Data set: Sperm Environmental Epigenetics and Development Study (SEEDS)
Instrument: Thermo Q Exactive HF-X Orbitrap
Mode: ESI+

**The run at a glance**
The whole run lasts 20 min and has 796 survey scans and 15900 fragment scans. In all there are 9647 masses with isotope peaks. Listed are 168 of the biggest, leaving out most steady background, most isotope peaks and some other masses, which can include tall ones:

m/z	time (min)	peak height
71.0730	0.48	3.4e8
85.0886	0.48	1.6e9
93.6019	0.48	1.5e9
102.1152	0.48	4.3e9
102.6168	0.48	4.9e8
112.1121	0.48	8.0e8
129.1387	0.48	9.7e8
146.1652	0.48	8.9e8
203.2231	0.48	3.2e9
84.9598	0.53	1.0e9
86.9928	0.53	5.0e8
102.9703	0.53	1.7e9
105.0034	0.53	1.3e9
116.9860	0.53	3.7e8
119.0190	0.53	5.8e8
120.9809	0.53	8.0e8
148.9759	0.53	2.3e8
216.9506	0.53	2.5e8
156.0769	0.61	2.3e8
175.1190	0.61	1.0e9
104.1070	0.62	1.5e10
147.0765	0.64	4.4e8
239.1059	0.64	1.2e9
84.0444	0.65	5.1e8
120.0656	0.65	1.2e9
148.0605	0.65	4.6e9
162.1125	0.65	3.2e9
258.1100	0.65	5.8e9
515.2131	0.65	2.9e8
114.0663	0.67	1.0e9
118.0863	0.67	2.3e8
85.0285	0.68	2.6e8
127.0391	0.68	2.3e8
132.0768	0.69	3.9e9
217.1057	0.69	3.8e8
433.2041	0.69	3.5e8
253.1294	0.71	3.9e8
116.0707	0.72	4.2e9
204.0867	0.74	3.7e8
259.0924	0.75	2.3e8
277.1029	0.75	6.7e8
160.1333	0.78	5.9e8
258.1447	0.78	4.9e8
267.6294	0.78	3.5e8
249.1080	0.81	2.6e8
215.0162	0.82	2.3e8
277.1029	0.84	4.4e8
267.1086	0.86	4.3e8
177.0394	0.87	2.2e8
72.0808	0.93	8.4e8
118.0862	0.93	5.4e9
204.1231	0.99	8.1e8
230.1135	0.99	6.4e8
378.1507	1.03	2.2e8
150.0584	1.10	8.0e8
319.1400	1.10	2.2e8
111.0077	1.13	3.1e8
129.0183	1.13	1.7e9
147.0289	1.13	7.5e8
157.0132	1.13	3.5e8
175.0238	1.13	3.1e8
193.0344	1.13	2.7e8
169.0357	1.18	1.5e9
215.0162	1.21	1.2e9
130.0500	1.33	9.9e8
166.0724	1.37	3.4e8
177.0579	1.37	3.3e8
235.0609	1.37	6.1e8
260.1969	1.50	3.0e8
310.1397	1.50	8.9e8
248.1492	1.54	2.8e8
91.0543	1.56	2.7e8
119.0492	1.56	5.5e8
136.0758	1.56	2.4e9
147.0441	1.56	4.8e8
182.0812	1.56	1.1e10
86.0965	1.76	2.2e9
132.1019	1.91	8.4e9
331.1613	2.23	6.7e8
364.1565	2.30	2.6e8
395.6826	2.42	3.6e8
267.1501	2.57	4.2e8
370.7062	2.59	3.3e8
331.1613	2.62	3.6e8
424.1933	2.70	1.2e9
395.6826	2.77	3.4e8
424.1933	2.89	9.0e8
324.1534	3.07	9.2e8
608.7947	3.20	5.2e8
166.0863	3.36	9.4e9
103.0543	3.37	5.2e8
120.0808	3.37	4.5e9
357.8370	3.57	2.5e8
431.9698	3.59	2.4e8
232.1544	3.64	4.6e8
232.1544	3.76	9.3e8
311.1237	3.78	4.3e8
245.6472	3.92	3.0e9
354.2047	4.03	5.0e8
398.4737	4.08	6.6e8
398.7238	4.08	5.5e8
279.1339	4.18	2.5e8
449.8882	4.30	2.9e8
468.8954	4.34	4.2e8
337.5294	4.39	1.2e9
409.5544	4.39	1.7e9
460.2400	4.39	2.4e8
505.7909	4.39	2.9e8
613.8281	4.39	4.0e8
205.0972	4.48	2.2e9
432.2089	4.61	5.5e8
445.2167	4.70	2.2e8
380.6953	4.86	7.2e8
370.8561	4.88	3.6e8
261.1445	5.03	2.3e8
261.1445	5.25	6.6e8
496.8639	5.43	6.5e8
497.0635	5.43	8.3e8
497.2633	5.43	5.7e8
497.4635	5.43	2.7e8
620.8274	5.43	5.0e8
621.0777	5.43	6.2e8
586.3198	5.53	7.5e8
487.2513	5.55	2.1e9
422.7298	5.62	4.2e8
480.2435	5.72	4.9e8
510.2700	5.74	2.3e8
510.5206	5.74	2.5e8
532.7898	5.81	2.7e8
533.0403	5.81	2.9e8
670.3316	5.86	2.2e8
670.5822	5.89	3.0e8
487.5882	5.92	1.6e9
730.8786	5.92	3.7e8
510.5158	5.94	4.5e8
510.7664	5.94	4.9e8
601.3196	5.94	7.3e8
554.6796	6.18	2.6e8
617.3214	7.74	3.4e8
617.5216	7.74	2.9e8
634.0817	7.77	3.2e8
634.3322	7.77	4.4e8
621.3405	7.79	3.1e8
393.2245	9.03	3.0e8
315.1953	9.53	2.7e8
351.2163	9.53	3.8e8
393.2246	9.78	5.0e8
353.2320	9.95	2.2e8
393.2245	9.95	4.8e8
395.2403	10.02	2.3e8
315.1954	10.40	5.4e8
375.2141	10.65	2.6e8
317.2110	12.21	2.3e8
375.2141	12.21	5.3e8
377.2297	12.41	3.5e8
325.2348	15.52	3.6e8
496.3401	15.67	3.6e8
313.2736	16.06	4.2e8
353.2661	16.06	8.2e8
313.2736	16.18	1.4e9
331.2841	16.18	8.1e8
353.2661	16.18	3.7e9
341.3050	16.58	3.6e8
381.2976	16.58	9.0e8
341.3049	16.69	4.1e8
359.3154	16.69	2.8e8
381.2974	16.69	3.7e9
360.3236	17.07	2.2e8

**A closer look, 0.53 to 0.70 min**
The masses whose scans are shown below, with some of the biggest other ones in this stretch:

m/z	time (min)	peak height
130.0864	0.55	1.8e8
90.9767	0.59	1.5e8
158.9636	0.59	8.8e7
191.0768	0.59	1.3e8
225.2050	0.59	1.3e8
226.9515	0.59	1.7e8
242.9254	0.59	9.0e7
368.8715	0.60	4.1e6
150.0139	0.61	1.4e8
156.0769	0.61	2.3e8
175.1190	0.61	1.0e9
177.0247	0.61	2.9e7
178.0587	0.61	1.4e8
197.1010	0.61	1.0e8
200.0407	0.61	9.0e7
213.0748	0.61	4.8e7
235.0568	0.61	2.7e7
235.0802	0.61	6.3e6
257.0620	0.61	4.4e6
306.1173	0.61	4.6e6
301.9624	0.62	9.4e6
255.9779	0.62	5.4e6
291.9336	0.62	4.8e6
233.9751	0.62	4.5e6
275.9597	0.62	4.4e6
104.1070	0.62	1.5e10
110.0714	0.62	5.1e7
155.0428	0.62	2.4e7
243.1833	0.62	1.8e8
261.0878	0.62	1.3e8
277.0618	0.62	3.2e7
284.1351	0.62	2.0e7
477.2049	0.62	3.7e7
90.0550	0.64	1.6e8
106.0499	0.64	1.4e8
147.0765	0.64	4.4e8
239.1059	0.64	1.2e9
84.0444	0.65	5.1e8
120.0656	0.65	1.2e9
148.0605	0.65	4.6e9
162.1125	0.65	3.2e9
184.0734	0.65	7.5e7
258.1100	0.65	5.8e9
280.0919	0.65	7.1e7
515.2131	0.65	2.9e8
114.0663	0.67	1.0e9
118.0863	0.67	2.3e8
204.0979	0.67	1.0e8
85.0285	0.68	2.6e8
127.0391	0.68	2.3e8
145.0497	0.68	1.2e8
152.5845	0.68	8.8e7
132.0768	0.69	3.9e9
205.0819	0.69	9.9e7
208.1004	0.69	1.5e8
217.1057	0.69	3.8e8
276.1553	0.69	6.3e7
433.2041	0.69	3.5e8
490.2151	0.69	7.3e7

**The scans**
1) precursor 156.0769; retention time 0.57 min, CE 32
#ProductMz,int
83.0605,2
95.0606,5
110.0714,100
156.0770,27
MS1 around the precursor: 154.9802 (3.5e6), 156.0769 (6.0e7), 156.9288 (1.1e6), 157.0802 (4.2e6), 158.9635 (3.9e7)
Composition C6H10N3O2+; not identified further. May be an in-source fragment.
Peak assignments:
  95.0606 C5H7N2+ loss of CH3NO2
  110.0714 C5H8N3+ loss of CH2O2
  156.0770 C6H10N3O2+ precursor

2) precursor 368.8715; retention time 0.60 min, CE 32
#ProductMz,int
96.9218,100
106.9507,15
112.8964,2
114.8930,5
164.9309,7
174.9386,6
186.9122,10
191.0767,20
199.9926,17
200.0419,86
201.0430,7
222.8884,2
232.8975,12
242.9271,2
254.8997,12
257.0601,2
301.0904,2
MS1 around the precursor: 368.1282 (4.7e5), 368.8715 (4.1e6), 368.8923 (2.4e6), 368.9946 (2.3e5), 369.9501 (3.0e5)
Likely salt cluster ion: C4O4ClF6Na3K+.

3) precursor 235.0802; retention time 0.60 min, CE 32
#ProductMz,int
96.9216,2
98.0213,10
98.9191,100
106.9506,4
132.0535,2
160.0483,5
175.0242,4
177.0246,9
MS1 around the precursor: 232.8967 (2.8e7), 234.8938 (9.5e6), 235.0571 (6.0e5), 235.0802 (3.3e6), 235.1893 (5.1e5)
Composition C8H12N4NaO3+; not identified further. This ion alone may not settle the call. Much of the strong signal is not assigned to this ion. The spectrum may be mixed.

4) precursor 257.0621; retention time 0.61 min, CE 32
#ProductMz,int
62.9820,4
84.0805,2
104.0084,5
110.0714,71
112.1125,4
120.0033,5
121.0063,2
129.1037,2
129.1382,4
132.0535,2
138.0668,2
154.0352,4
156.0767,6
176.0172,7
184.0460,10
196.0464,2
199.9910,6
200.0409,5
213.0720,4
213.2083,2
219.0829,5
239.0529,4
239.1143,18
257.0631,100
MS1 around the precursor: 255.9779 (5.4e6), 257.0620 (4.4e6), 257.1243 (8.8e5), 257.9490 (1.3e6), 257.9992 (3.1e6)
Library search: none. No formula scored well.

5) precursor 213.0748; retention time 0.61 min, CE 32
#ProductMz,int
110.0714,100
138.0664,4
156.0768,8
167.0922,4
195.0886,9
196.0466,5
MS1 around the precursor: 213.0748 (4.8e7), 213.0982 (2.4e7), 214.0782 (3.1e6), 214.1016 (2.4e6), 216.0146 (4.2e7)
Tentatively Arginine, NC(N)=NCCCC(N)C(=O)O (C6H14N4O2, [M+K]+). This ion alone may not settle the call.
Peak assignments:
  110.0714 C5H8N3+
  138.0664 C6H8N3O+
  156.0768 C6H10N3O2+

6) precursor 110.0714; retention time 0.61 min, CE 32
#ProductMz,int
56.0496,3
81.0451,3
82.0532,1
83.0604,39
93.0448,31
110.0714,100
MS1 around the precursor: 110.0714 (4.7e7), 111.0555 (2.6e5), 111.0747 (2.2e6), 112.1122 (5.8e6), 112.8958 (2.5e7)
Appears at about the same time as scan 1, which has this ion among its fragments, so it may be a piece broken off in the ion source. From this scan alone: Composition C5H8N3+; not identified further. May be an in-source fragment.
Peak assignments:
  56.0496 C3H6N+ loss of C2H2N2
  81.0451 C4H5N2+ loss of CH3N
  83.0604 C4H7N2+ loss of HCN
  93.0448 C5H5N2+ loss of NH3
  110.0714 C5H8N3+ precursor

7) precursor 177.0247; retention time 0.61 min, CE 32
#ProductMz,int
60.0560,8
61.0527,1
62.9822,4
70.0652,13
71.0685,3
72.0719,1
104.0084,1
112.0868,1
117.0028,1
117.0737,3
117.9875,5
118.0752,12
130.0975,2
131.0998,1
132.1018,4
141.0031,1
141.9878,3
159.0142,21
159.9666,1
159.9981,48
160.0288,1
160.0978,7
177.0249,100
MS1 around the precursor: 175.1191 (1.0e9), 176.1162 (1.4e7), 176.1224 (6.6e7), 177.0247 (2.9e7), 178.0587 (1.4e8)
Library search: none. No formula scored well. Mass differences fit NH3 to 159.9981, H2O to 159.0142.

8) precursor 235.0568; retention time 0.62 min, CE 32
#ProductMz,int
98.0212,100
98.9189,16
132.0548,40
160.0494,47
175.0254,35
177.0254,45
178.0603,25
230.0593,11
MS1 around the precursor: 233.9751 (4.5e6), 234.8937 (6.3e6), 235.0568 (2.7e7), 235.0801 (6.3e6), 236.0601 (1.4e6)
Composition C6H13KN4NaO2+; not identified further. This ion alone may not settle the call.

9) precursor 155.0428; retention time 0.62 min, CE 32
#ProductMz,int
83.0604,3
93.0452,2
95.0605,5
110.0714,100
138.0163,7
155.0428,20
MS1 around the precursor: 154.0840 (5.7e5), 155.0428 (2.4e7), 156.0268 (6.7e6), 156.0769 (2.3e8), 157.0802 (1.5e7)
Composition C4H8N2NaO3+; not identified further. Much of the strong signal is not assigned to this ion.

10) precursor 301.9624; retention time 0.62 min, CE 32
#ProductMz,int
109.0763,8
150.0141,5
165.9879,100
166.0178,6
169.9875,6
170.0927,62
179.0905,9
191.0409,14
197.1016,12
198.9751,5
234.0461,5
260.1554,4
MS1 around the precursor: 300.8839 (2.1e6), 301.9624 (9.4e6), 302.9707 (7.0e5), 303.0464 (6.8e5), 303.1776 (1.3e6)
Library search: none. No formula scored well.

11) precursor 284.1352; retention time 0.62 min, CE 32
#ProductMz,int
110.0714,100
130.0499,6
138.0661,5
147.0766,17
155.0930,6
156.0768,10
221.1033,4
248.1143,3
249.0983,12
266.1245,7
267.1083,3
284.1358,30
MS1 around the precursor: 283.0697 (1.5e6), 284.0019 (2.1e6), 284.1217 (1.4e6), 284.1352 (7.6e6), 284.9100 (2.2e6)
Ion C11H18N5O4+, likely [M+H]+ of C11H17N5O4; structure open. Likely class: Carboxylic acids and derivatives.
Possible structures for C11H17N5O4 [M+H]+ (probability):
  45% Histidylglutamine, NC(=O)CCC(NC(=O)C(N)Cc1c[nH]cn1)C(=O)O
  55% other
Peak assignments:
  110.0714 C5H8N3+ loss of C6H10N2O4
  130.0499 C5H8NO3+ loss of C6H10N4O
  138.0661 C6H8N3O+ loss of C5H10N2O3
  147.0766 C5H11N2O3+ loss of C6H7N3O
  155.0930 C6H11N4O+ loss of C5H7NO3
  156.0768 C6H10N3O2+ loss of C5H8N2O2
  249.0983 C11H13N4O3+ loss of H2O + NH3
  266.1245 C11H16N5O3+ loss of H2O
  284.1358 C11H18N5O4+ precursor

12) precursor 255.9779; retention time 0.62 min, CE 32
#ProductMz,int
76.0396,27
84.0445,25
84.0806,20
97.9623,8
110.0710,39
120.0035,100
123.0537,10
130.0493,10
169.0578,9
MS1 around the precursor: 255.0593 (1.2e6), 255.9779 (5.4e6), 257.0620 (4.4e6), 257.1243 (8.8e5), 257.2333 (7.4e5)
Likely inorganic or metal-containing ion. This scan alone may not settle the call.

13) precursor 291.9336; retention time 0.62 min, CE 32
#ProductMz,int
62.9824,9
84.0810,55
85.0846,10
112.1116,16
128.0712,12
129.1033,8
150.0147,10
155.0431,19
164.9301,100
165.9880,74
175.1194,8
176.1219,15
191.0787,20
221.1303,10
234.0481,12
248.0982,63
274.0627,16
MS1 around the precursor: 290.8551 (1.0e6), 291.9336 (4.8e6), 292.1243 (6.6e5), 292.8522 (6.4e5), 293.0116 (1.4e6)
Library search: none. No formula scored well. Small ions: 84.0810 C5H10N+. Commonly read as 84.0810 (lysine or pipecolate immonium), though other structures fit.

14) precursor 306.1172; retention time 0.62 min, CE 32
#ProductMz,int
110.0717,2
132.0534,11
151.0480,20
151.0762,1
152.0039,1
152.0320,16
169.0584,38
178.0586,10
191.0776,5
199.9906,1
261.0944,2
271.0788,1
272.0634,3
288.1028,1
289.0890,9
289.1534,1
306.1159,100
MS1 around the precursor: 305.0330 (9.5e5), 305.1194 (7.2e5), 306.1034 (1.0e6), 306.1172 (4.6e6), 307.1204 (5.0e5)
Comes out with scan 11, and the two masses fit one molecule, C11H17N5O4, as [M+H]+ there and [M+Na]+ here. That would make the ion C11H17N5NaO4+.
Peak assignments:
  110.0717 C5H8N3+ loss of C6H9N2NaO4
  132.0534 C5H7N3Na+ loss of C6H10N2O4
  151.0480 C5H8N2NaO2+ loss of C6H9N3O2
  152.0320 C5H7NNaO3+ loss of C6H10N4O
  169.0584 C5H10N2NaO3+ loss of C6H7N3O
  178.0586 C6H9N3NaO2+ loss of C5H8N2O2
  191.0776 C5H11N4O4+ loss of C6H6NNa
  306.1159 C11H17N5NaO4+ precursor

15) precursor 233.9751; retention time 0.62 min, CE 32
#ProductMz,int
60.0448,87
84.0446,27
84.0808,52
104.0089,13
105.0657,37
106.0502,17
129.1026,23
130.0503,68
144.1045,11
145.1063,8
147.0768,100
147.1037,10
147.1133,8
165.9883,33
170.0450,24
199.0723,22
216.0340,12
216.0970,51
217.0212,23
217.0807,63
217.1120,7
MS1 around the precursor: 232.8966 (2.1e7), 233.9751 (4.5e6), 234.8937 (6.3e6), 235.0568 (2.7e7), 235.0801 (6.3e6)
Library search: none. No formula scored well.

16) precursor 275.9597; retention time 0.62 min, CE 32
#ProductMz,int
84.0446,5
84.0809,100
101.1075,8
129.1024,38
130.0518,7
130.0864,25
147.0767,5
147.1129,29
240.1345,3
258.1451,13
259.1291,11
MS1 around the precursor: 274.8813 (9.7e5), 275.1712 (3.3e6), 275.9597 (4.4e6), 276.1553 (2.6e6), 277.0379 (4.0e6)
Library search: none. No formula scored well. The spectrum may be mixed.

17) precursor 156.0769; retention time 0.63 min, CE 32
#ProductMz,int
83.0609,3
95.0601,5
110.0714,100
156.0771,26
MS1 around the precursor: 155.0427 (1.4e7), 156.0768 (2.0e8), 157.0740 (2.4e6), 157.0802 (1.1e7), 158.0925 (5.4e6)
[M+H]+ of histidine (C6H9N3O2); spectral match. NC(Cc1cnc[nH]1)C(=O)O.
Peak assignments:
  83.0609 C4H7N2+ (piece *Cc1cnc[nH]1)
  95.0601 C5H7N2+ loss of CH3NO2
  110.0714 C5H8N3+ histidine immonium
  156.0771 C6H10N3O2+ precursor

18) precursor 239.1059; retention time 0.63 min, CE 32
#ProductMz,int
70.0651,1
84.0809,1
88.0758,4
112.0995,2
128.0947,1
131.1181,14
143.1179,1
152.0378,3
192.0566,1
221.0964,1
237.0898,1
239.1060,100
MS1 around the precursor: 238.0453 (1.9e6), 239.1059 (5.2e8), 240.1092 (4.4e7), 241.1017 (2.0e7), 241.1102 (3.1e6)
[M+H]+ of 4-(2-Hydroxyethyl)-1-piperazineethanesulfonic acid (C8H18N2O4S); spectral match. O=S(=O)([O-])CCN1CC[NH+](CCO)CC1. Belongs to Organoheterocyclic compounds / Diazinanes.
Peak assignments:
  70.0651 C4H8N+ loss of C4H11NO4S
  84.0809 C5H10N+ loss of C3H9NO4S
  88.0758 C4H10NO+ loss of C4H9NO3S
  131.1181 C6H15N2O+ loss of C2H4O3S
  143.1179 C7H15N2O+ loss of CH4O3S
  152.0378 C4H10NO3S+ loss of C4H9NO
  221.0964 C8H17N2O3S+ loss of H2O
  239.1060 C8H19N2O4S+ precursor

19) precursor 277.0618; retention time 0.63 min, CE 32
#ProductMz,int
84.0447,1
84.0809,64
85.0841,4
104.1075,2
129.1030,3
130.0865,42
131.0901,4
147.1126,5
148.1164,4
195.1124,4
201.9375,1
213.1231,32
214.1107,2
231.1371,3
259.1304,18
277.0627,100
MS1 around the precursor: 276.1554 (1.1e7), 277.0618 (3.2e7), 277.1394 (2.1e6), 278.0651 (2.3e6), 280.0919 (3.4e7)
Elutes with scan 18, and together they fit one molecule, C8H18N2O4S, as [M+H]+ there and [M+K]+ here. 4-(2-Hydroxyethyl)-1-piperazineethanesulfonic acid, O=S(=O)(O)CCN1CCN(CCO)CC1; C8H18N2O4S, [M+K]+. No standard was run. Likely class: Diazinanes. This ion alone may not settle the call.
Peak assignments:
  84.0809 C5H10N+ loss of C3H8KNO4S
  129.1030 C6H13N2O+ (piece *N1CCN(CCO)CC1)
  130.0865 C6H12NO2+ loss of C2H6KNO2S
  147.1126 C6H15N2O2+ loss of C2H3KO2S
  148.1164 C7H18NS+ loss of CKNO4
  277.0627 C8H18KN2O4S+ precursor

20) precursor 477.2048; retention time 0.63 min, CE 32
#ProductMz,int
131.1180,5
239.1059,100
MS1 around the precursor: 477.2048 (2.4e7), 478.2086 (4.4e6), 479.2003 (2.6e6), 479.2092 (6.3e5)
Comes out with scan 18, and the two masses fit one molecule, C8H18N2O4S, as [M+H]+ there and [2M+H]+ here. The ion is then C16H37N4O8S2+.
Peak assignments:
  131.1180 C6H15N2O+

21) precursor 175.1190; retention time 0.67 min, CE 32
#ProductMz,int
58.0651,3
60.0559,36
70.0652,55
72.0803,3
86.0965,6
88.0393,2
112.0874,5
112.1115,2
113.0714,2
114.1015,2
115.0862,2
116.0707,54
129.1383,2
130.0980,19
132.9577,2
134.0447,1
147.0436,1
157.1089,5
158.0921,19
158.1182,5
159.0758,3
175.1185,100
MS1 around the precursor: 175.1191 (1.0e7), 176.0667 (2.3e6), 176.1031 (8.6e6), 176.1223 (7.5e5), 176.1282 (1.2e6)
Elutes with scan 5, and together they fit one molecule, C6H14N4O2, as [M+K]+ there and [M+H]+ here. [M+H]+, C6H14N4O2, N=C(N)NCCCC(N)C(=O)O, Arginine [level 2] No standard was run, so an isomer is possible. (Organic acids and derivatives > Carboxylic acids and derivatives).
Peak assignments:
  70.0652 C4H8N+ loss of C2H7N3O2
  72.0803 C4H10N+ loss of C2H5N3O2
  112.0874 C5H10N3+ loss of CH5NO2
  113.0714 C5H9N2O+ loss of CH6N2O
  115.0862 C5H11N2O+ loss of CH4N2O
  116.0707 C5H10NO2+ (piece *CCCC(N)C(=O)O)
  130.0980 C5H12N3O+ loss of CH3NO
  157.1089 C6H13N4O+ loss of H2O
  158.0921 C6H12N3O2+ loss of NH3
  175.1185 C6H15N4O2+ precursor

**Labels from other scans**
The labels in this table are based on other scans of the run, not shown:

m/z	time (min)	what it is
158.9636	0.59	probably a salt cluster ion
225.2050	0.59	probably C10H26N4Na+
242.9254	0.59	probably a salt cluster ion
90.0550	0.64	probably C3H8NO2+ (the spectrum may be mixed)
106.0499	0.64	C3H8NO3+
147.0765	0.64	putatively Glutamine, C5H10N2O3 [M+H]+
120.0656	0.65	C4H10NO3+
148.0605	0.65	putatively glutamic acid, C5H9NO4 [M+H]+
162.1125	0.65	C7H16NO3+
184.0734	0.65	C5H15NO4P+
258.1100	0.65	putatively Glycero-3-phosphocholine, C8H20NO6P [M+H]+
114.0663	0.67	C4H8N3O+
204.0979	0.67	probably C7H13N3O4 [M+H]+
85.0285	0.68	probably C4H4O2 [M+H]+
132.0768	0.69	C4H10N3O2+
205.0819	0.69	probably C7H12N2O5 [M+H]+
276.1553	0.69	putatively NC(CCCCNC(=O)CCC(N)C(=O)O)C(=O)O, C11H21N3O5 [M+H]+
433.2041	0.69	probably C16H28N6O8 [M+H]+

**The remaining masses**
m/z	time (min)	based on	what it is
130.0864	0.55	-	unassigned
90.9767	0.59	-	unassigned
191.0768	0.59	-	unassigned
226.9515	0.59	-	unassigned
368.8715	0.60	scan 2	probably a salt cluster ion
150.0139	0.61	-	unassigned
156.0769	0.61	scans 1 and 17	putatively histidine, C6H9N3O2 [M+H]+
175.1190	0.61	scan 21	putatively Arginine, C6H14N4O2 [M+H]+
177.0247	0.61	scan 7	unassigned
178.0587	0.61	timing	probably [M+Na]+ of the molecule that gives 156.0769 (putatively histidine)
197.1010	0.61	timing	probably [M+Na]+ of the molecule that gives 175.1190 (putatively Arginine)
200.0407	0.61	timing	probably [M+2Na-H]+ of the molecule that gives 156.0769 (putatively histidine)
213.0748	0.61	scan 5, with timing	probably [M+K]+ of the molecule that gives 175.1190 (putatively Arginine)
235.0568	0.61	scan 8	probably C6H13KN4NaO2+
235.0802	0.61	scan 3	probably C8H12N4NaO3+ (the spectrum may be mixed)
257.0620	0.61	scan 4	unassigned
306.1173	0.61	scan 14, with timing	probably [M+Na]+ of the molecule that gives 284.1351 (C11H17N5O4)
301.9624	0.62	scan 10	unassigned
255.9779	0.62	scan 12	probably an inorganic or metal-containing ion
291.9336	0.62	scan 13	unassigned
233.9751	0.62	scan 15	unassigned
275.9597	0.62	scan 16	unassigned
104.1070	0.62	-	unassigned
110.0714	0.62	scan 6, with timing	C5H8N3+, probably an in-source fragment of the molecule that gives 156.0769 (putatively histidine)
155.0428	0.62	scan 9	probably C4H8N2NaO3+ (the spectrum may be mixed)
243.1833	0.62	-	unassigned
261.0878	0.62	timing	probably [M+Na]+ of the molecule that gives 239.1059 (C8H18N2O4S), usually a lab contaminant
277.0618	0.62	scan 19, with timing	probably [M+K]+ of the molecule that gives 239.1059 (C8H18N2O4S), usually a lab contaminant
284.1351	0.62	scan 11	probably C11H17N5O4 [M+H]+
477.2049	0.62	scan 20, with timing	probably [2M+H]+ of the molecule that gives 239.1059 (C8H18N2O4S), usually a lab contaminant
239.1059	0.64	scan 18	putatively 4-(2-Hydroxyethyl)-1-piperazineethanesulfonic acid, C8H18N2O4S [M+H]+, usually a lab contaminant
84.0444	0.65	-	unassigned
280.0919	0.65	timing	probably [M+Na]+ of the molecule that gives 258.1100 (putatively Glycero-3-phosphocholine)
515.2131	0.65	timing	probably [2M+H]+ of the molecule that gives 258.1100 (putatively Glycero-3-phosphocholine)
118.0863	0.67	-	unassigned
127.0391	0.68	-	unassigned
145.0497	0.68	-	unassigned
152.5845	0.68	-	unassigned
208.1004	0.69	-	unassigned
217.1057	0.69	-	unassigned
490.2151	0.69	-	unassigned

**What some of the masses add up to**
- At 0.61 min, 3 masses probably come from one molecule, putatively Arginine (C6H14N4O2): 175.1190 [M+H]+, 197.1010 [M+Na]+ and 213.0748 [M+K]+.
- At 0.61 min, 4 masses probably come from one molecule, putatively histidine (C6H9N3O2): 156.0769 [M+H]+, 178.0587 [M+Na]+, 200.0407 [M+2Na-H]+ and 110.0714 fragment.
- At 0.62 min, 2 masses probably come from one molecule, C11H17N5O4: 284.1351 [M+H]+ and 306.1173 [M+Na]+.
- At 0.64 min, 4 masses probably come from one molecule, putatively 4-(2-Hydroxyethyl)-1-piperazineethanesulfonic acid (C8H18N2O4S), usually a lab contaminant: 239.1059 [M+H]+, 261.0878 [M+Na]+, 277.0618 [M+K]+ and 477.2049 [2M+H]+.
- At 0.65 min, 3 masses probably come from one molecule, putatively Glycero-3-phosphocholine (C8H20NO6P): 258.1100 [M+H]+, 280.0919 [M+Na]+ and 515.2131 [2M+H]+.